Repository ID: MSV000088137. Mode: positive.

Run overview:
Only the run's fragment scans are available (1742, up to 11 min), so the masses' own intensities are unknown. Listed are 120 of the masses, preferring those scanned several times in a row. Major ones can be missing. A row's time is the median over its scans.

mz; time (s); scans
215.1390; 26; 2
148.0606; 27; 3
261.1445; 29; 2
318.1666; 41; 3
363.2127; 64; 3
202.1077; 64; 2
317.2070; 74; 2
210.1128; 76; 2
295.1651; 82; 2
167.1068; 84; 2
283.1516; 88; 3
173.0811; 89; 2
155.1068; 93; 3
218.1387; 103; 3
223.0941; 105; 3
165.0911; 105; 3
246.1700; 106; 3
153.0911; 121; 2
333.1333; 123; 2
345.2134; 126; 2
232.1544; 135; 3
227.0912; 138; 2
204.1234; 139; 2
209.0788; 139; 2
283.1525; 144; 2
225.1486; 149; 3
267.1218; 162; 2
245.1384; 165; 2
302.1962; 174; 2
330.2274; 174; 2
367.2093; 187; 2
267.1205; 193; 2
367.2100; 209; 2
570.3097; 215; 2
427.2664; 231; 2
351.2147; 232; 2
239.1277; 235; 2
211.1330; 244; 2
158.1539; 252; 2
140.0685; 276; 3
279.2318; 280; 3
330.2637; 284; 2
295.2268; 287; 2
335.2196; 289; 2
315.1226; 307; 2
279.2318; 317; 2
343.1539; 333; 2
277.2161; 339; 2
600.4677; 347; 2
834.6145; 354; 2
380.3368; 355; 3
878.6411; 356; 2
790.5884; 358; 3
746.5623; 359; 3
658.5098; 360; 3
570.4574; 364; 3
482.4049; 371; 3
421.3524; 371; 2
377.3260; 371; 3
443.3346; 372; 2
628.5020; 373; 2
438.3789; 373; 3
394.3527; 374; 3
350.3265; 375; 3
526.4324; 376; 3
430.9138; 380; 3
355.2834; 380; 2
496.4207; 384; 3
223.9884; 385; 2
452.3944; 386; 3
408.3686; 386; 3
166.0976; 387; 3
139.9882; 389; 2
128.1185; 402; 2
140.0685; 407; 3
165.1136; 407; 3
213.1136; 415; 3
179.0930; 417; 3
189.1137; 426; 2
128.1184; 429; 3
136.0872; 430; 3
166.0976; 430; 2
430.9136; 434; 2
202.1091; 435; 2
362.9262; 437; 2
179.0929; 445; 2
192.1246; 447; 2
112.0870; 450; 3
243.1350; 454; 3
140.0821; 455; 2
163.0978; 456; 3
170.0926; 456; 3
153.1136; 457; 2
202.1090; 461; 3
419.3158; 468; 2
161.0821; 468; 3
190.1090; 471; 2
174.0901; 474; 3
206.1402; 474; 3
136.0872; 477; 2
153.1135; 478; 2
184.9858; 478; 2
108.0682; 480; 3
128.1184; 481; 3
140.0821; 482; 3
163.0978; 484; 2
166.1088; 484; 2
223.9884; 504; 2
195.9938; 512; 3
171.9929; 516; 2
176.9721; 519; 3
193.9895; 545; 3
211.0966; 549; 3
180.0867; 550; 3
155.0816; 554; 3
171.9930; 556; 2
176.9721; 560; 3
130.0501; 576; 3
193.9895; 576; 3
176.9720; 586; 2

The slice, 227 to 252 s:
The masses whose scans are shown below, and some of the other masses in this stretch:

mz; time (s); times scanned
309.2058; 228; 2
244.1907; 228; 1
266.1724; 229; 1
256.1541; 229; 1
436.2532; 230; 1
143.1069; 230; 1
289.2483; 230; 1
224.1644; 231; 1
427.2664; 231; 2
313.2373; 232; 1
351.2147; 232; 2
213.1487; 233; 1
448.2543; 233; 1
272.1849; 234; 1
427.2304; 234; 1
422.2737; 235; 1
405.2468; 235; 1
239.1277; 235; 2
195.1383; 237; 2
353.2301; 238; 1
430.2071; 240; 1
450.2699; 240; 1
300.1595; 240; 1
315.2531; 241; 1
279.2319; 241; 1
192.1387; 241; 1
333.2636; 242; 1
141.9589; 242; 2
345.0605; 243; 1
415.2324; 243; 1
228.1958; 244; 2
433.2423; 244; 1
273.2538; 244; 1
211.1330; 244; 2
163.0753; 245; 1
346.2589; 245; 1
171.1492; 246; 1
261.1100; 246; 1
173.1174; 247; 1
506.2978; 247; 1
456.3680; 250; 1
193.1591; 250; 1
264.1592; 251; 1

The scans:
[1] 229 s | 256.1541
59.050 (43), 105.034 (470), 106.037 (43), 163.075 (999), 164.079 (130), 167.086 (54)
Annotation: Ion formula C13H22NO4+; adduct and structure open. Estimated probability 1.00. Class: Benzene and substituted derivatives.
Peaks:
  m/z 167.086 C13H11+
  m/z 163.075 C10H11O2+
  m/z 105.034 C7H5O+
  m/z 59.050 C3H7O+

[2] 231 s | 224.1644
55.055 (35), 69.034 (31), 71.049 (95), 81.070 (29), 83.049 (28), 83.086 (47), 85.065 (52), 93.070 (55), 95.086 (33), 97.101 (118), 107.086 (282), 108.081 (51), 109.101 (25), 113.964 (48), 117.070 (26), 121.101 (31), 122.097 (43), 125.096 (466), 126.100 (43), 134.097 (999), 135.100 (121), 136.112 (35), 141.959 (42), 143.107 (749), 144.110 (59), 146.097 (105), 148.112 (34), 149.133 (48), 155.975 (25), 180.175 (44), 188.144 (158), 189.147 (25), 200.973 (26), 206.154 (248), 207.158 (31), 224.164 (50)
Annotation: Ion formula C13H22NO2+; adduct and structure open. Estimated probability 1.00.
Peaks:
  m/z 224.164 C13H22NO2+ precursor
  m/z 206.154 C13H20NO+ loss of H2O
  m/z 188.144 C13H18N+ loss of 2 H2O
  m/z 180.175 C12H22N+ loss of CO2
  m/z 149.133 C11H17+ loss of C2H5NO2
  m/z 146.097 C10H12N+
  m/z 143.107 C8H15O2+ loss of C5H7N
  m/z 134.097 C9H12N+ loss of C4H10O2
  m/z 125.096 C8H13O+ loss of C5H9NO
  m/z 122.097 C8H12N+
  m/z 108.081 C7H10N+
  m/z 107.086 C8H11+
  m/z 97.101 C7H13+
  m/z 93.070 C7H9+
  m/z 85.065 C5H9O+
  m/z 83.086 C6H11+
  m/z 71.049 C4H7O+

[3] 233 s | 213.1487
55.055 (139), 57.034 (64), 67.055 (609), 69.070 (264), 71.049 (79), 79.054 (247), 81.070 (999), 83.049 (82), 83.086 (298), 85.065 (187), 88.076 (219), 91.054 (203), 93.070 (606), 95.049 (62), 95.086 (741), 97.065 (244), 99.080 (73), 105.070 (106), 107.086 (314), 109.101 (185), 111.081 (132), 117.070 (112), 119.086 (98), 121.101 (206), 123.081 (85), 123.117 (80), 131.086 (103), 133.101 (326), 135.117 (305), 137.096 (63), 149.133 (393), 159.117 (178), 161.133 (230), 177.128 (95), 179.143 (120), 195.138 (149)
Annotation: Ion formula C12H21O3+; adduct and structure open. Estimated probability 1.00.
Peaks:
  m/z 195.138 C12H19O2+ loss of H2O
  m/z 177.128 C12H17O+ loss of 2 H2O
  m/z 159.117 C12H15+ loss of 3 H2O
  m/z 149.133 C11H17+ loss of CH2O2 + H2O
  m/z 137.096 C9H13O+ loss of C3H8O2
  m/z 135.117 C10H15+ loss of C2H6O3
  m/z 133.101 C10H13+
  m/z 131.086 C10H11+
  m/z 123.117 C9H15+ loss of C3H6O3
  m/z 123.081 C8H11O+ loss of C4H10O2
  m/z 121.101 C9H13+ loss of C3H8O3
  m/z 119.086 C9H11+
  m/z 117.070 C9H9+
  m/z 111.081 C7H11O+
  m/z 109.101 C8H13+
  m/z 107.086 C8H11+
  m/z 105.070 C8H9+
  m/z 99.080 C6H11O+
  m/z 97.065 C6H9O+
  m/z 95.086 C7H11+
  m/z 95.049 C6H7O+
  m/z 93.070 C7H9+
  m/z 91.054 C7H7+
  m/z 85.065 C5H9O+
  m/z 83.086 C6H11+
  m/z 83.049 C5H7O+
  m/z 81.070 C6H9+
  m/z 79.054 C6H7+
  m/z 71.049 C4H7O+
  m/z 69.070 C5H9+
  m/z 67.055 C5H7+
  m/z 57.034 C3H5O+
  m/z 55.055 C4H7+

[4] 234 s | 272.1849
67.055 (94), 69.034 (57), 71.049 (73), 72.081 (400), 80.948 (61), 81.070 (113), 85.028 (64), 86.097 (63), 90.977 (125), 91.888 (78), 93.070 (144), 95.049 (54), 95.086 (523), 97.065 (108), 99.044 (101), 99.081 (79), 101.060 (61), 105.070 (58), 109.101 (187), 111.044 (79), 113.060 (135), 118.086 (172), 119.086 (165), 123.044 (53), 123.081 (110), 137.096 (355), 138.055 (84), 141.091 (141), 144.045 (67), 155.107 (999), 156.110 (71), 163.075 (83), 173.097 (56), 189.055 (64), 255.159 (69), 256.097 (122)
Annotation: C14H26NO4+; most likely C14H25NO4 as [M+H]+. No structure assigned. Estimated probability 0.91. Class: Carboxylic acids and derivatives.
Peaks:
  m/z 255.159 C14H23O4+ loss of NH3
  m/z 173.097 C12H13O+
  m/z 155.107 C9H15O2+
  m/z 141.091 C8H13O2+
  m/z 138.055 C7H8NO2+
  m/z 137.096 C9H13O+
  m/z 123.081 C8H11O+
  m/z 123.044 C7H7O2+
  m/z 119.086 C9H11+
  m/z 118.086 C5H12NO2+
  m/z 113.060 C6H9O2+
  m/z 111.044 C6H7O2+
  m/z 109.101 C8H13+
  m/z 105.070 C8H9+
  m/z 101.060 C5H9O2+
  m/z 99.081 C6H11O+
  m/z 99.044 C5H7O2+
  m/z 97.065 C6H9O+
  m/z 95.086 C7H11+
  m/z 95.049 C6H7O+
  m/z 93.070 C7H9+
  m/z 86.097 C5H12N+
  m/z 85.028 C4H5O2+
  m/z 81.070 C6H9+
  m/z 72.081 C4H10N+
  m/z 71.049 C4H7O+
  m/z 69.034 C4H5O+
  m/z 67.055 C5H7+

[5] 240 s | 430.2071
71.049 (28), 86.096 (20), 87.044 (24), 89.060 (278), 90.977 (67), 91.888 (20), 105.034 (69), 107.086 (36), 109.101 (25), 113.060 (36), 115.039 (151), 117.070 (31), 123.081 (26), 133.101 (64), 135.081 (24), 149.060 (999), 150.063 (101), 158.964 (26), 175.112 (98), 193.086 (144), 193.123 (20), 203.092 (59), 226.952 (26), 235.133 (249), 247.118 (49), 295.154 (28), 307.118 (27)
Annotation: C20H32NO9+; most likely C20H28O9 as [M+NH4]+. No structure assigned. Estimated probability 0.97. Class: Benzene and substituted derivatives.
Peaks:
  m/z 247.118 C11H19O6+
  m/z 235.133 C14H19O3+
  m/z 203.092 C9H15O5+
  m/z 193.086 C11H13O3+
  m/z 175.112 C12H15O+
  m/z 149.060 C9H9O2+
  m/z 133.101 C10H13+
  m/z 115.039 C5H7O3+
  m/z 105.034 C7H5O+
  m/z 89.060 C4H9O2+
Chance of each structure for C20H28O9 [M+NH4]+:
  O=C(CCCC(=O)OCCOCCOC(=O)c1ccccc1)OCCOCCO (in silico) (0.12)
  none of these (0.88)

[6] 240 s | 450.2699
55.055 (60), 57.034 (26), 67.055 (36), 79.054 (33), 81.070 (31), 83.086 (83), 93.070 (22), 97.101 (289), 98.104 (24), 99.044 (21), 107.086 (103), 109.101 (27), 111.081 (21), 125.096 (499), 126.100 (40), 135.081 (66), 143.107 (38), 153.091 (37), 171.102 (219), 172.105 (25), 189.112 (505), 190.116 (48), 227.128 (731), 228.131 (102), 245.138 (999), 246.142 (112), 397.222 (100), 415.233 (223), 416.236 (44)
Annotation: Ion formula probably C21H40NO9+.
Peaks:
  m/z 415.233 C21H35O8+ loss of H2O + NH3
  m/z 397.222 C21H33O7+ loss of 2 H2O + NH3
  m/z 245.138 C12H21O5+
  m/z 227.128 C12H19O4+
  m/z 189.112 C9H17O4+
  m/z 171.102 C9H15O3+
  m/z 135.081 C9H11O+
  m/z 125.096 C8H13O+
  m/z 107.086 C8H11+
  m/z 97.101 C7H13+
  m/z 83.086 C6H11+
  m/z 55.055 C4H7+

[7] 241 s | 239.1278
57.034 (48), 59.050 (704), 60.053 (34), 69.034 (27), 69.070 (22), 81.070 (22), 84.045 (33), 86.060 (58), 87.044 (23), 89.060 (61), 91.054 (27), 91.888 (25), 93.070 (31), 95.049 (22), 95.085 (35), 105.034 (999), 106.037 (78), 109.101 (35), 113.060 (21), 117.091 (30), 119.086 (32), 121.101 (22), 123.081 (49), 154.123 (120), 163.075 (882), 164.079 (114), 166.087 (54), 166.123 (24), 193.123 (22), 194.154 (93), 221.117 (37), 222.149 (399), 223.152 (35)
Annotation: C13H19O4+; most likely C13H18O4 as [M+H]+. No structure assigned. Estimated probability 0.97. Class: Benzene and substituted derivatives.
Peaks:
  m/z 163.075 C10H11O2+ loss of C3H8O2
  m/z 123.081 C8H11O+
  m/z 105.034 C7H5O+
  m/z 89.060 C4H9O2+
  m/z 59.050 C3H7O+
  m/z 57.034 C3H5O+
Chance of each structure for C13H18O4 [M+H]+:
  1-(2-hydroxypropoxy)propan-2-yl benzoate, CC(O)COCC(C)OC(=O)c1ccccc1 (0.10)
  none of these (0.90)

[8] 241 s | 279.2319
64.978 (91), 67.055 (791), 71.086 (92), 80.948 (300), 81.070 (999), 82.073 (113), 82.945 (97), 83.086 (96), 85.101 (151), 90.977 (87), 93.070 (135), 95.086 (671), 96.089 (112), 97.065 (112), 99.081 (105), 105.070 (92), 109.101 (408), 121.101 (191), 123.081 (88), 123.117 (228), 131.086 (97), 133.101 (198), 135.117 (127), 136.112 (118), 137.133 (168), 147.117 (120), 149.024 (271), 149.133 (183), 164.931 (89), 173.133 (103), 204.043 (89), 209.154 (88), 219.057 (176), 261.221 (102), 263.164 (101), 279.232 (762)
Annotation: Ion formula C18H31O2+; adduct and structure open. Estimated probability 1.00. Class: Fatty Acyls.
Peaks:
  m/z 279.232 C18H31O2+ precursor
  m/z 261.221 C18H29O+ loss of H2O
  m/z 209.154 C13H21O2+ loss of C5H10
  m/z 149.133 C11H17+
  m/z 147.117 C11H15+
  m/z 137.133 C10H17+
  m/z 135.117 C10H15+
  m/z 133.101 C10H13+
  m/z 131.086 C10H11+
  m/z 123.117 C9H15+
  m/z 123.081 C8H11O+
  m/z 121.101 C9H13+
  m/z 109.101 C8H13+
  m/z 105.070 C8H9+
  m/z 99.081 C6H11O+
  m/z 97.065 C6H9O+
  m/z 95.086 C7H11+
  m/z 93.070 C7H9+
  m/z 85.101 C6H13+
  m/z 83.086 C6H11+
  m/z 81.070 C6H9+
  m/z 71.086 C5H11+
  m/z 67.055 C5H7+

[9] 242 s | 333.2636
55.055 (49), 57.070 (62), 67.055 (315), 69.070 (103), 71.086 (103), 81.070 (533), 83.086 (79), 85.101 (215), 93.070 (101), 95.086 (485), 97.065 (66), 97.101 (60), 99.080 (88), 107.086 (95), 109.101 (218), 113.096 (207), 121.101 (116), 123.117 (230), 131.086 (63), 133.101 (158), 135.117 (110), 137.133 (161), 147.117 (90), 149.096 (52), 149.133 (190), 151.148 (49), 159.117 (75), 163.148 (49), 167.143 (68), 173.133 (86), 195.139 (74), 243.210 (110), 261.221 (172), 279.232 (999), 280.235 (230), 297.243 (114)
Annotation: C18H37O5+; most likely C18H36O5 as [M+H]+. No structure assigned. Estimated probability 0.98. Class: Fatty Acyls.
Peaks:
  m/z 297.243 C18H33O3+ loss of 2 H2O
  m/z 279.232 C18H31O2+ loss of 3 H2O
  m/z 261.221 C18H29O+
  m/z 243.210 C18H27+
  m/z 173.133 C13H17+
  m/z 167.143 C11H19O+
  m/z 163.148 C12H19+
  m/z 159.117 C12H15+
  m/z 151.148 C11H19+
  m/z 149.133 C11H17+
  m/z 149.096 C10H13O+
  m/z 147.117 C11H15+
  m/z 137.133 C10H17+
  m/z 135.117 C10H15+
  m/z 133.101 C10H13+
  m/z 131.086 C10H11+
  m/z 123.117 C9H15+
  m/z 121.101 C9H13+
  m/z 113.096 C7H13O+
  m/z 109.101 C8H13+
  m/z 107.086 C8H11+
  m/z 99.080 C6H11O+
  m/z 97.101 C7H13+
  m/z 97.065 C6H9O+
  m/z 95.086 C7H11+
  m/z 93.070 C7H9+
  m/z 85.101 C6H13+
  m/z 83.086 C6H11+
  m/z 81.070 C6H9+
  m/z 71.086 C5H11+
  m/z 69.070 C5H9+
  m/z 67.055 C5H7+
  m/z 57.070 C4H9+
  m/z 55.055 C4H7+
Chance of each structure for C18H36O5 [M+H]+:
  CCCCCC(O)C(O)CC(O)CCCCCCCCC(=O)O (in silico) (0.05)
  9,10,13-trihydroxystearic acid, CCCCCC(O)CCC(O)C(O)CCCCCCCC(=O)O (0.04)
  9,12,13-trihydroxyoctadecanoic acid, CCCCCC(O)C(O)CCC(O)CCCCCCCC(=O)O (in silico) (0.03)
  none of these (0.88)

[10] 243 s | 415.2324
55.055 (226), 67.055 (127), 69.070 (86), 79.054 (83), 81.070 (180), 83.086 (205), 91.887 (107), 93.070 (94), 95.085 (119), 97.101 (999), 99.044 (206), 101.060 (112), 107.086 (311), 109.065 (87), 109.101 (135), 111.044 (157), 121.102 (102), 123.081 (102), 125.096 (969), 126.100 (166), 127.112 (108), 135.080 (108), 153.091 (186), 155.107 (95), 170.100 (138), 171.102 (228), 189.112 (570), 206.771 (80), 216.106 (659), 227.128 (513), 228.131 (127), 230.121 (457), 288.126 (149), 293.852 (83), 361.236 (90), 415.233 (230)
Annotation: Ion formula C21H35O8+; adduct and structure open. Estimated probability 0.94.
Peaks:
  m/z 415.233 C21H35O8+ precursor
  m/z 227.128 C12H19O4+
  m/z 189.112 C9H17O4+
  m/z 171.102 C9H15O3+
  m/z 155.107 C9H15O2+
  m/z 153.091 C9H13O2+
  m/z 135.080 C9H11O+
  m/z 127.112 C8H15O+
  m/z 125.096 C8H13O+
  m/z 123.081 C8H11O+
  m/z 121.102 C9H13+
  m/z 111.044 C6H7O2+
  m/z 109.101 C8H13+
  m/z 109.065 C7H9O+
  m/z 107.086 C8H11+
  m/z 101.060 C5H9O2+
  m/z 99.044 C5H7O2+
  m/z 97.101 C7H13+
  m/z 95.085 C7H11+
  m/z 93.070 C7H9+
  m/z 83.086 C6H11+
  m/z 81.070 C6H9+
  m/z 79.054 C6H7+
  m/z 69.070 C5H9+
  m/z 67.055 C5H7+
  m/z 55.055 C4H7+

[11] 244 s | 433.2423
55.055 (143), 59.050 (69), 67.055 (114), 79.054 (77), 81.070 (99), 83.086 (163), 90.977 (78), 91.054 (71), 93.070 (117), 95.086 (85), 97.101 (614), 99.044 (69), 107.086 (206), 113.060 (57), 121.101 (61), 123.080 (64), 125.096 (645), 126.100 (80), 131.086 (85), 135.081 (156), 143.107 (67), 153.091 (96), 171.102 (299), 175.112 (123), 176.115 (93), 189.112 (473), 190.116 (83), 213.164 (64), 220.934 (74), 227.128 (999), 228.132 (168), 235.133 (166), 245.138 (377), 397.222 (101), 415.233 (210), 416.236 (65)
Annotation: Ion formula probably C21H37O9+.
Peaks:
  m/z 415.233 C21H35O8+ loss of H2O
  m/z 397.222 C21H33O7+ loss of 2 H2O
  m/z 245.138 C12H21O5+
  m/z 235.133 C14H19O3+
  m/z 227.128 C12H19O4+
  m/z 213.164 C16H21+
  m/z 189.112 C9H17O4+
  m/z 175.112 C12H15O+
  m/z 171.102 C9H15O3+
  m/z 153.091 C9H13O2+
  m/z 143.107 C8H15O2+
  m/z 135.081 C9H11O+
  m/z 131.086 C10H11+
  m/z 125.096 C8H13O+
  m/z 123.080 C8H11O+
  m/z 121.101 C9H13+
  m/z 113.060 C6H9O2+
  m/z 107.086 C8H11+
  m/z 99.044 C5H7O2+
  m/z 97.101 C7H13+
  m/z 95.086 C7H11+
  m/z 93.070 C7H9+
  m/z 91.054 C7H7+
  m/z 83.086 C6H11+
  m/z 81.070 C6H9+
  m/z 79.054 C6H7+
  m/z 67.055 C5H7+
  m/z 59.050 C3H7O+
  m/z 55.055 C4H7+

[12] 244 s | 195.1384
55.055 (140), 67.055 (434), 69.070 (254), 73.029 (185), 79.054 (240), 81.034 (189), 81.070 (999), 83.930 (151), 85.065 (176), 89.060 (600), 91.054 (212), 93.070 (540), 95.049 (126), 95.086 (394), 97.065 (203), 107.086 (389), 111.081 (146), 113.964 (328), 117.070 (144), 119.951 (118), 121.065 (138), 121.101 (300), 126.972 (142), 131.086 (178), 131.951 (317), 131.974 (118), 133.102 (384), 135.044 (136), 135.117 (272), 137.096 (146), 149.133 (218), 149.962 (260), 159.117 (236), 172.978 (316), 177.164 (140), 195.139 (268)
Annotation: Ion formula C12H19O2+; adduct and structure open. Estimated probability 1.00.
Peaks:
  m/z 195.139 C12H19O2+ precursor
  m/z 159.117 C12H15+ loss of 2 H2O
  m/z 149.133 C11H17+ loss of CH2O2
  m/z 137.096 C9H13O+ loss of C3H6O
  m/z 135.117 C10H15+ loss of C2H4O2
  m/z 133.102 C10H13+ loss of C2H6O2
  m/z 131.086 C10H11+
  m/z 121.101 C9H13+ loss of C3H6O2
  m/z 121.065 C8H9O+ loss of C4H10O
  m/z 117.070 C9H9+
  m/z 111.081 C7H11O+ loss of C5H8O
  m/z 107.086 C8H11+ loss of C4H8O2
  m/z 97.065 C6H9O+ loss of C6H10O
  m/z 95.086 C7H11+
  m/z 95.049 C6H7O+
  m/z 93.070 C7H9+
  m/z 91.054 C7H7+
  m/z 85.065 C5H9O+
  m/z 81.070 C6H9+
  m/z 81.034 C5H5O+
  m/z 79.054 C6H7+
  m/z 73.029 C3H5O2+
  m/z 69.070 C5H9+
  m/z 67.055 C5H7+
  m/z 55.055 C4H7+

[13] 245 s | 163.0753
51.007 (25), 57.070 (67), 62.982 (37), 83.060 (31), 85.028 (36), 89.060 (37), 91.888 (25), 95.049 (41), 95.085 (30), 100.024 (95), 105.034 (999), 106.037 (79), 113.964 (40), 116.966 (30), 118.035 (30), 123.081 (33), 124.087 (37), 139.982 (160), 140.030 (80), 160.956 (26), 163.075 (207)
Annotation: Ion formula C10H11O2+; adduct and structure open. Estimated probability 0.94.
Peaks:
  m/z 163.075 C10H11O2+ precursor
  m/z 105.034 C7H5O+ loss of C3H6O
  m/z 95.049 C6H7O+ loss of C4H4O
Chance of each structure:
  3-hydroxypropyl benzoate, O=C(OCCCO)c1ccccc1 as [M+H-H2O]+ (0.05)
  Benzoylacetone, CC(=O)CC(=O)c1ccccc1 as [M+H]+ (0.05)
  Allyl benzoate, C=CCOC(=O)c1ccccc1 as [M+H]+ (0.04)
  none of these (0.86)

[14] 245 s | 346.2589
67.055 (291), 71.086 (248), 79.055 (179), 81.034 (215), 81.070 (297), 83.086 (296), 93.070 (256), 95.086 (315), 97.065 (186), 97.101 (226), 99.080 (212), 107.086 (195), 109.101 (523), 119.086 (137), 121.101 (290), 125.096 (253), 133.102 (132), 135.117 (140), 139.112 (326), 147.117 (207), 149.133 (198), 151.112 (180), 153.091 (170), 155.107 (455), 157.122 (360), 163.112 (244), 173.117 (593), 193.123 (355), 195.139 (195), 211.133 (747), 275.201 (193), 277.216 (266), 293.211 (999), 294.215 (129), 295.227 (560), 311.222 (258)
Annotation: C18H36NO5+; most likely C18H32O5 as [M+NH4]+. No structure assigned. Estimated probability 0.97.
Peaks:
  m/z 311.222 C18H31O4+ loss of H2O + NH3
  m/z 293.211 C18H29O3+ loss of 2 H2O + NH3
  m/z 275.201 C18H27O2+
  m/z 173.117 C9H17O3+
  m/z 163.112 C11H15O+
  m/z 157.122 C9H17O2+
  m/z 155.107 C9H15O2+
  m/z 153.091 C9H13O2+
  m/z 151.112 C10H15O+
  m/z 149.133 C11H17+
  m/z 147.117 C11H15+
  m/z 139.112 C9H15O+
  m/z 135.117 C10H15+
  m/z 133.102 C10H13+
  m/z 125.096 C8H13O+
  m/z 121.101 C9H13+
  m/z 119.086 C9H11+
  m/z 109.101 C8H13+
  m/z 107.086 C8H11+
  m/z 99.080 C6H11O+
  m/z 97.101 C7H13+
  m/z 97.065 C6H9O+
  m/z 95.086 C7H11+
  m/z 93.070 C7H9+
  m/z 83.086 C6H11+
  m/z 81.070 C6H9+
  m/z 81.034 C5H5O+
  m/z 79.055 C6H7+
  m/z 71.086 C5H11+
  m/z 67.055 C5H7+

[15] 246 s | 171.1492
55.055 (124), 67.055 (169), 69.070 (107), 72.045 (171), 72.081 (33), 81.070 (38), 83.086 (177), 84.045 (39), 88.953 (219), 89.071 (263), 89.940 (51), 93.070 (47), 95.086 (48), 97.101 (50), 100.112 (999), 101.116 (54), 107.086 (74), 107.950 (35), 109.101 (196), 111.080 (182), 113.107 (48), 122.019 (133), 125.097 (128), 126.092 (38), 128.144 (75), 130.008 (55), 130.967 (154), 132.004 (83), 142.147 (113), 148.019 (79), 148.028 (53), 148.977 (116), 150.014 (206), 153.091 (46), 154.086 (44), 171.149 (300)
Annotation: C9H19N2O+; most likely C9H18N2O as [M+H]+. No structure assigned. Estimated probability 0.83.
Peaks:
  m/z 171.149 C9H19N2O+ precursor
  m/z 128.144 C8H18N+ loss of HNCO
  m/z 125.097 C8H13O+ loss of CH6N2
  m/z 113.107 C6H13N2+ loss of C3H6O
  m/z 111.080 C7H11O+ loss of C2H8N2
  m/z 109.101 C8H13+ loss of CH6N2O
  m/z 107.086 C8H11+
  m/z 100.112 C6H14N+ loss of C3H5NO
  m/z 97.101 C7H13+ loss of C2H6N2O
  m/z 95.086 C7H11+ loss of C2H8N2O
  m/z 93.070 C7H9+
  m/z 89.071 C3H9N2O+ loss of C6H10
  m/z 83.086 C6H11+ loss of C3H8N2O
  m/z 72.045 C3H6NO+ loss of C6H13N
  m/z 69.070 C5H9+
  m/z 67.055 C5H7+
  m/z 55.055 C4H7+

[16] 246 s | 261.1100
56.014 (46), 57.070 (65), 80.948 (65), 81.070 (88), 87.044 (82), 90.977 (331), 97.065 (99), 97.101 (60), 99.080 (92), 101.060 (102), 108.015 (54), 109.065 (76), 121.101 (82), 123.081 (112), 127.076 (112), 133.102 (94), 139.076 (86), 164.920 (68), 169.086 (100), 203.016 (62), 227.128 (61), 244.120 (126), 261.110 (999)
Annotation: C13H18NaO4+; most likely C13H18O4 as [M+Na]+. No structure assigned. Estimated probability 0.84. Class: Benzene and substituted derivatives. This ion alone may not settle the call.
Peaks:
  m/z 261.110 C13H18NaO4+ precursor
  m/z 169.086 C9H13O3+ loss of C4H5NaO
  m/z 139.076 C8H11O2+
  m/z 133.102 C10H13+
  m/z 127.076 C7H11O2+
  m/z 123.081 C8H11O+
  m/z 121.101 C9H13+
  m/z 109.065 C7H9O+
  m/z 101.060 C5H9O2+
  m/z 99.080 C6H11O+
  m/z 97.101 C7H13+
  m/z 97.065 C6H9O+
  m/z 87.044 C4H7O2+
  m/z 81.070 C6H9+
  m/z 57.070 C4H9+

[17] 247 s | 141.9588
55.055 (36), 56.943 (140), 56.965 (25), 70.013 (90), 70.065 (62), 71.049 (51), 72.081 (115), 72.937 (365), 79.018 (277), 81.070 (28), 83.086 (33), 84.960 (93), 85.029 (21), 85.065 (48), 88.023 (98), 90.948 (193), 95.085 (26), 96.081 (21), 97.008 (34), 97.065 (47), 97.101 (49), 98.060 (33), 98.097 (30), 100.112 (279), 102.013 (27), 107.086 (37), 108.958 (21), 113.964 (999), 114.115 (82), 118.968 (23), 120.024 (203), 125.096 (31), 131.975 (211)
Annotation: Reads as iron adduct ion (FeC3H4NO2+). Estimated probability 0.97.

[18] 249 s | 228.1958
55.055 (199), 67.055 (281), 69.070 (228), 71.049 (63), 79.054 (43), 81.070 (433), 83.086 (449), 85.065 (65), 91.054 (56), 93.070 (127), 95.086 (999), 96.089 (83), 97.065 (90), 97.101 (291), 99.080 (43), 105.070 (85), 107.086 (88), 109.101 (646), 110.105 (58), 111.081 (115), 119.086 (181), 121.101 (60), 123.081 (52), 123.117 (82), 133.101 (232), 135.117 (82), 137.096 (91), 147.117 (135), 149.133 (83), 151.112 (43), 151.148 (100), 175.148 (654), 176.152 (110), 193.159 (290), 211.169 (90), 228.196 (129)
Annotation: Ion formula C13H26NO2+; adduct and structure open. Estimated probability 1.00. Class: Fatty Acyls.
Peaks:
  m/z 228.196 C13H26NO2+ precursor
  m/z 211.169 C13H23O2+ loss of NH3
  m/z 193.159 C13H21O+ loss of H2O + NH3
  m/z 175.148 C13H19+ loss of 2 H2O + NH3
  m/z 151.148 C11H19+ loss of C2H7NO2
  m/z 151.112 C10H15O+
  m/z 149.133 C11H17+
  m/z 147.117 C11H15+
  m/z 135.117 C10H15+
  m/z 133.101 C10H13+
  m/z 123.117 C9H15+
  m/z 123.081 C8H11O+
  m/z 121.101 C9H13+
  m/z 119.086 C9H11+
  m/z 111.081 C7H11O+
  m/z 109.101 C8H13+
  m/z 107.086 C8H11+
  m/z 105.070 C8H9+
  m/z 99.080 C6H11O+
  m/z 97.101 C7H13+
  m/z 97.065 C6H9O+
  m/z 95.086 C7H11+
  m/z 93.070 C7H9+
  m/z 91.054 C7H7+
  m/z 85.065 C5H9O+
  m/z 83.086 C6H11+
  m/z 81.070 C6H9+
  m/z 79.054 C6H7+
  m/z 71.049 C4H7O+
  m/z 69.070 C5H9+
  m/z 67.055 C5H7+
  m/z 55.055 C4H7+

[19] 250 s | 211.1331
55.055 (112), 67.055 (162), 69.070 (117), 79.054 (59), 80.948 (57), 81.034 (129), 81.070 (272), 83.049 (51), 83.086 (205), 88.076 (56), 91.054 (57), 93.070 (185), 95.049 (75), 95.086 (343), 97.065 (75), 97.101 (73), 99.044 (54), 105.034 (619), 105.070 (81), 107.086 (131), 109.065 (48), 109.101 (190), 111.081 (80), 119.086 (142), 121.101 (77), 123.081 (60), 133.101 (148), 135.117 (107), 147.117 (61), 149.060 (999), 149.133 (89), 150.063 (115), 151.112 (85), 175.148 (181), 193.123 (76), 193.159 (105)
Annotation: Ion formula C12H19O3+; adduct and structure open. Estimated probability 1.00.
Peaks:
  m/z 193.123 C12H17O2+ loss of H2O
  m/z 151.112 C10H15O+ loss of C2H4O2
  m/z 149.133 C11H17+ loss of CH2O3
  m/z 149.060 C9H9O2+
  m/z 147.117 C11H15+ loss of CH2O2 + H2O
  m/z 135.117 C10H15+ loss of C2H4O3
  m/z 133.101 C10H13+ loss of C2H6O3
  m/z 123.081 C8H11O+ loss of C4H8O2
  m/z 121.101 C9H13+ loss of C3H6O3
  m/z 119.086 C9H11+ loss of C3H8O3
  m/z 111.081 C7H11O+
  m/z 109.101 C8H13+
  m/z 109.065 C7H9O+
  m/z 107.086 C8H11+
  m/z 105.070 C8H9+
  m/z 105.034 C7H5O+
  m/z 99.044 C5H7O2+
  m/z 97.101 C7H13+
  m/z 97.065 C6H9O+
  m/z 95.086 C7H11+
  m/z 95.049 C6H7O+
  m/z 93.070 C7H9+
  m/z 91.054 C7H7+
  m/z 83.086 C6H11+
  m/z 83.049 C5H7O+
  m/z 81.070 C6H9+
  m/z 81.034 C5H5O+
  m/z 79.054 C6H7+
  m/z 69.070 C5H9+
  m/z 67.055 C5H7+
  m/z 55.055 C4H7+

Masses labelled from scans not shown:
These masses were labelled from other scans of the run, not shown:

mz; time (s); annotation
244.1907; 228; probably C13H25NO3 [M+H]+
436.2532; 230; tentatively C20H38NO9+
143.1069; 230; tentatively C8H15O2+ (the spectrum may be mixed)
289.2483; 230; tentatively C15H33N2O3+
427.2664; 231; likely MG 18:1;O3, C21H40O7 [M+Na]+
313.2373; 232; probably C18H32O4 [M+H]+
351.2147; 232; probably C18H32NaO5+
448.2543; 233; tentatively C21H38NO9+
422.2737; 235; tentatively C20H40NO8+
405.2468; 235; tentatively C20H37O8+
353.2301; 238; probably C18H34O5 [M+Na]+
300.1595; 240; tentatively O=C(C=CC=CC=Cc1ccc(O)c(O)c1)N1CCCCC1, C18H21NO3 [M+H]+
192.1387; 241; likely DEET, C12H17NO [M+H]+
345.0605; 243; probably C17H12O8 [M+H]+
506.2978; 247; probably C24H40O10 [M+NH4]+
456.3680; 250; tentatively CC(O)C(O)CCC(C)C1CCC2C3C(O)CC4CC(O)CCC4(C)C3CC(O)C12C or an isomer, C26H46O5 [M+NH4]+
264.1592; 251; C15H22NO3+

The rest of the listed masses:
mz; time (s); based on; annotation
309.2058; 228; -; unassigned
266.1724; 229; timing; probably [M+Na]+ of the molecule that gives 244.1907 (C13H25NO3)
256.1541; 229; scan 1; C13H22NO4+
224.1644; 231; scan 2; C13H22NO2+
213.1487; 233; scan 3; C12H21O3+
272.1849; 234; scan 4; probably C14H25NO4 [M+H]+
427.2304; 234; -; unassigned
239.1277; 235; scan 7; probably C13H18O4 [M+H]+
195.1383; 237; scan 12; C12H19O2+
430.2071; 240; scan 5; probably C20H28O9 [M+NH4]+
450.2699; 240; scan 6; tentatively C21H40NO9+
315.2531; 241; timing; probably [M+H-H2O]+ of the molecule that gives 333.2636 (C18H36O5)
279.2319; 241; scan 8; C18H31O2+
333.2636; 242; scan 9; probably C18H36O5 [M+H]+
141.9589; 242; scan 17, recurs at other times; probably an iron adduct ion (perhaps background, or a peak's tail)
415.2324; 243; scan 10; C21H35O8+
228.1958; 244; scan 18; C13H26NO2+
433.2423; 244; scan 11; tentatively C21H37O9+
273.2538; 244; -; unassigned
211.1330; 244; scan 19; C12H19O3+
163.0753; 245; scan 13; C10H11O2+
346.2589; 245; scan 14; probably C18H32O5 [M+NH4]+
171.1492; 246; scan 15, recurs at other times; probably C9H18N2O [M+H]+ (perhaps background, or a peak's tail)
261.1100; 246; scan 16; probably C13H18O4 [M+Na]+
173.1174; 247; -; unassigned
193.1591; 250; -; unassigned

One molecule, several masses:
- At 228 s, 2 masses probably come from one molecule, C13H25NO3: 244.1907 [M+H]+ and 266.1724 [M+Na]+.
- At 242 s, 2 masses probably come from one molecule, C18H36O5: 333.2636 [M+H]+ and 315.2531 [M+H-H2O]+.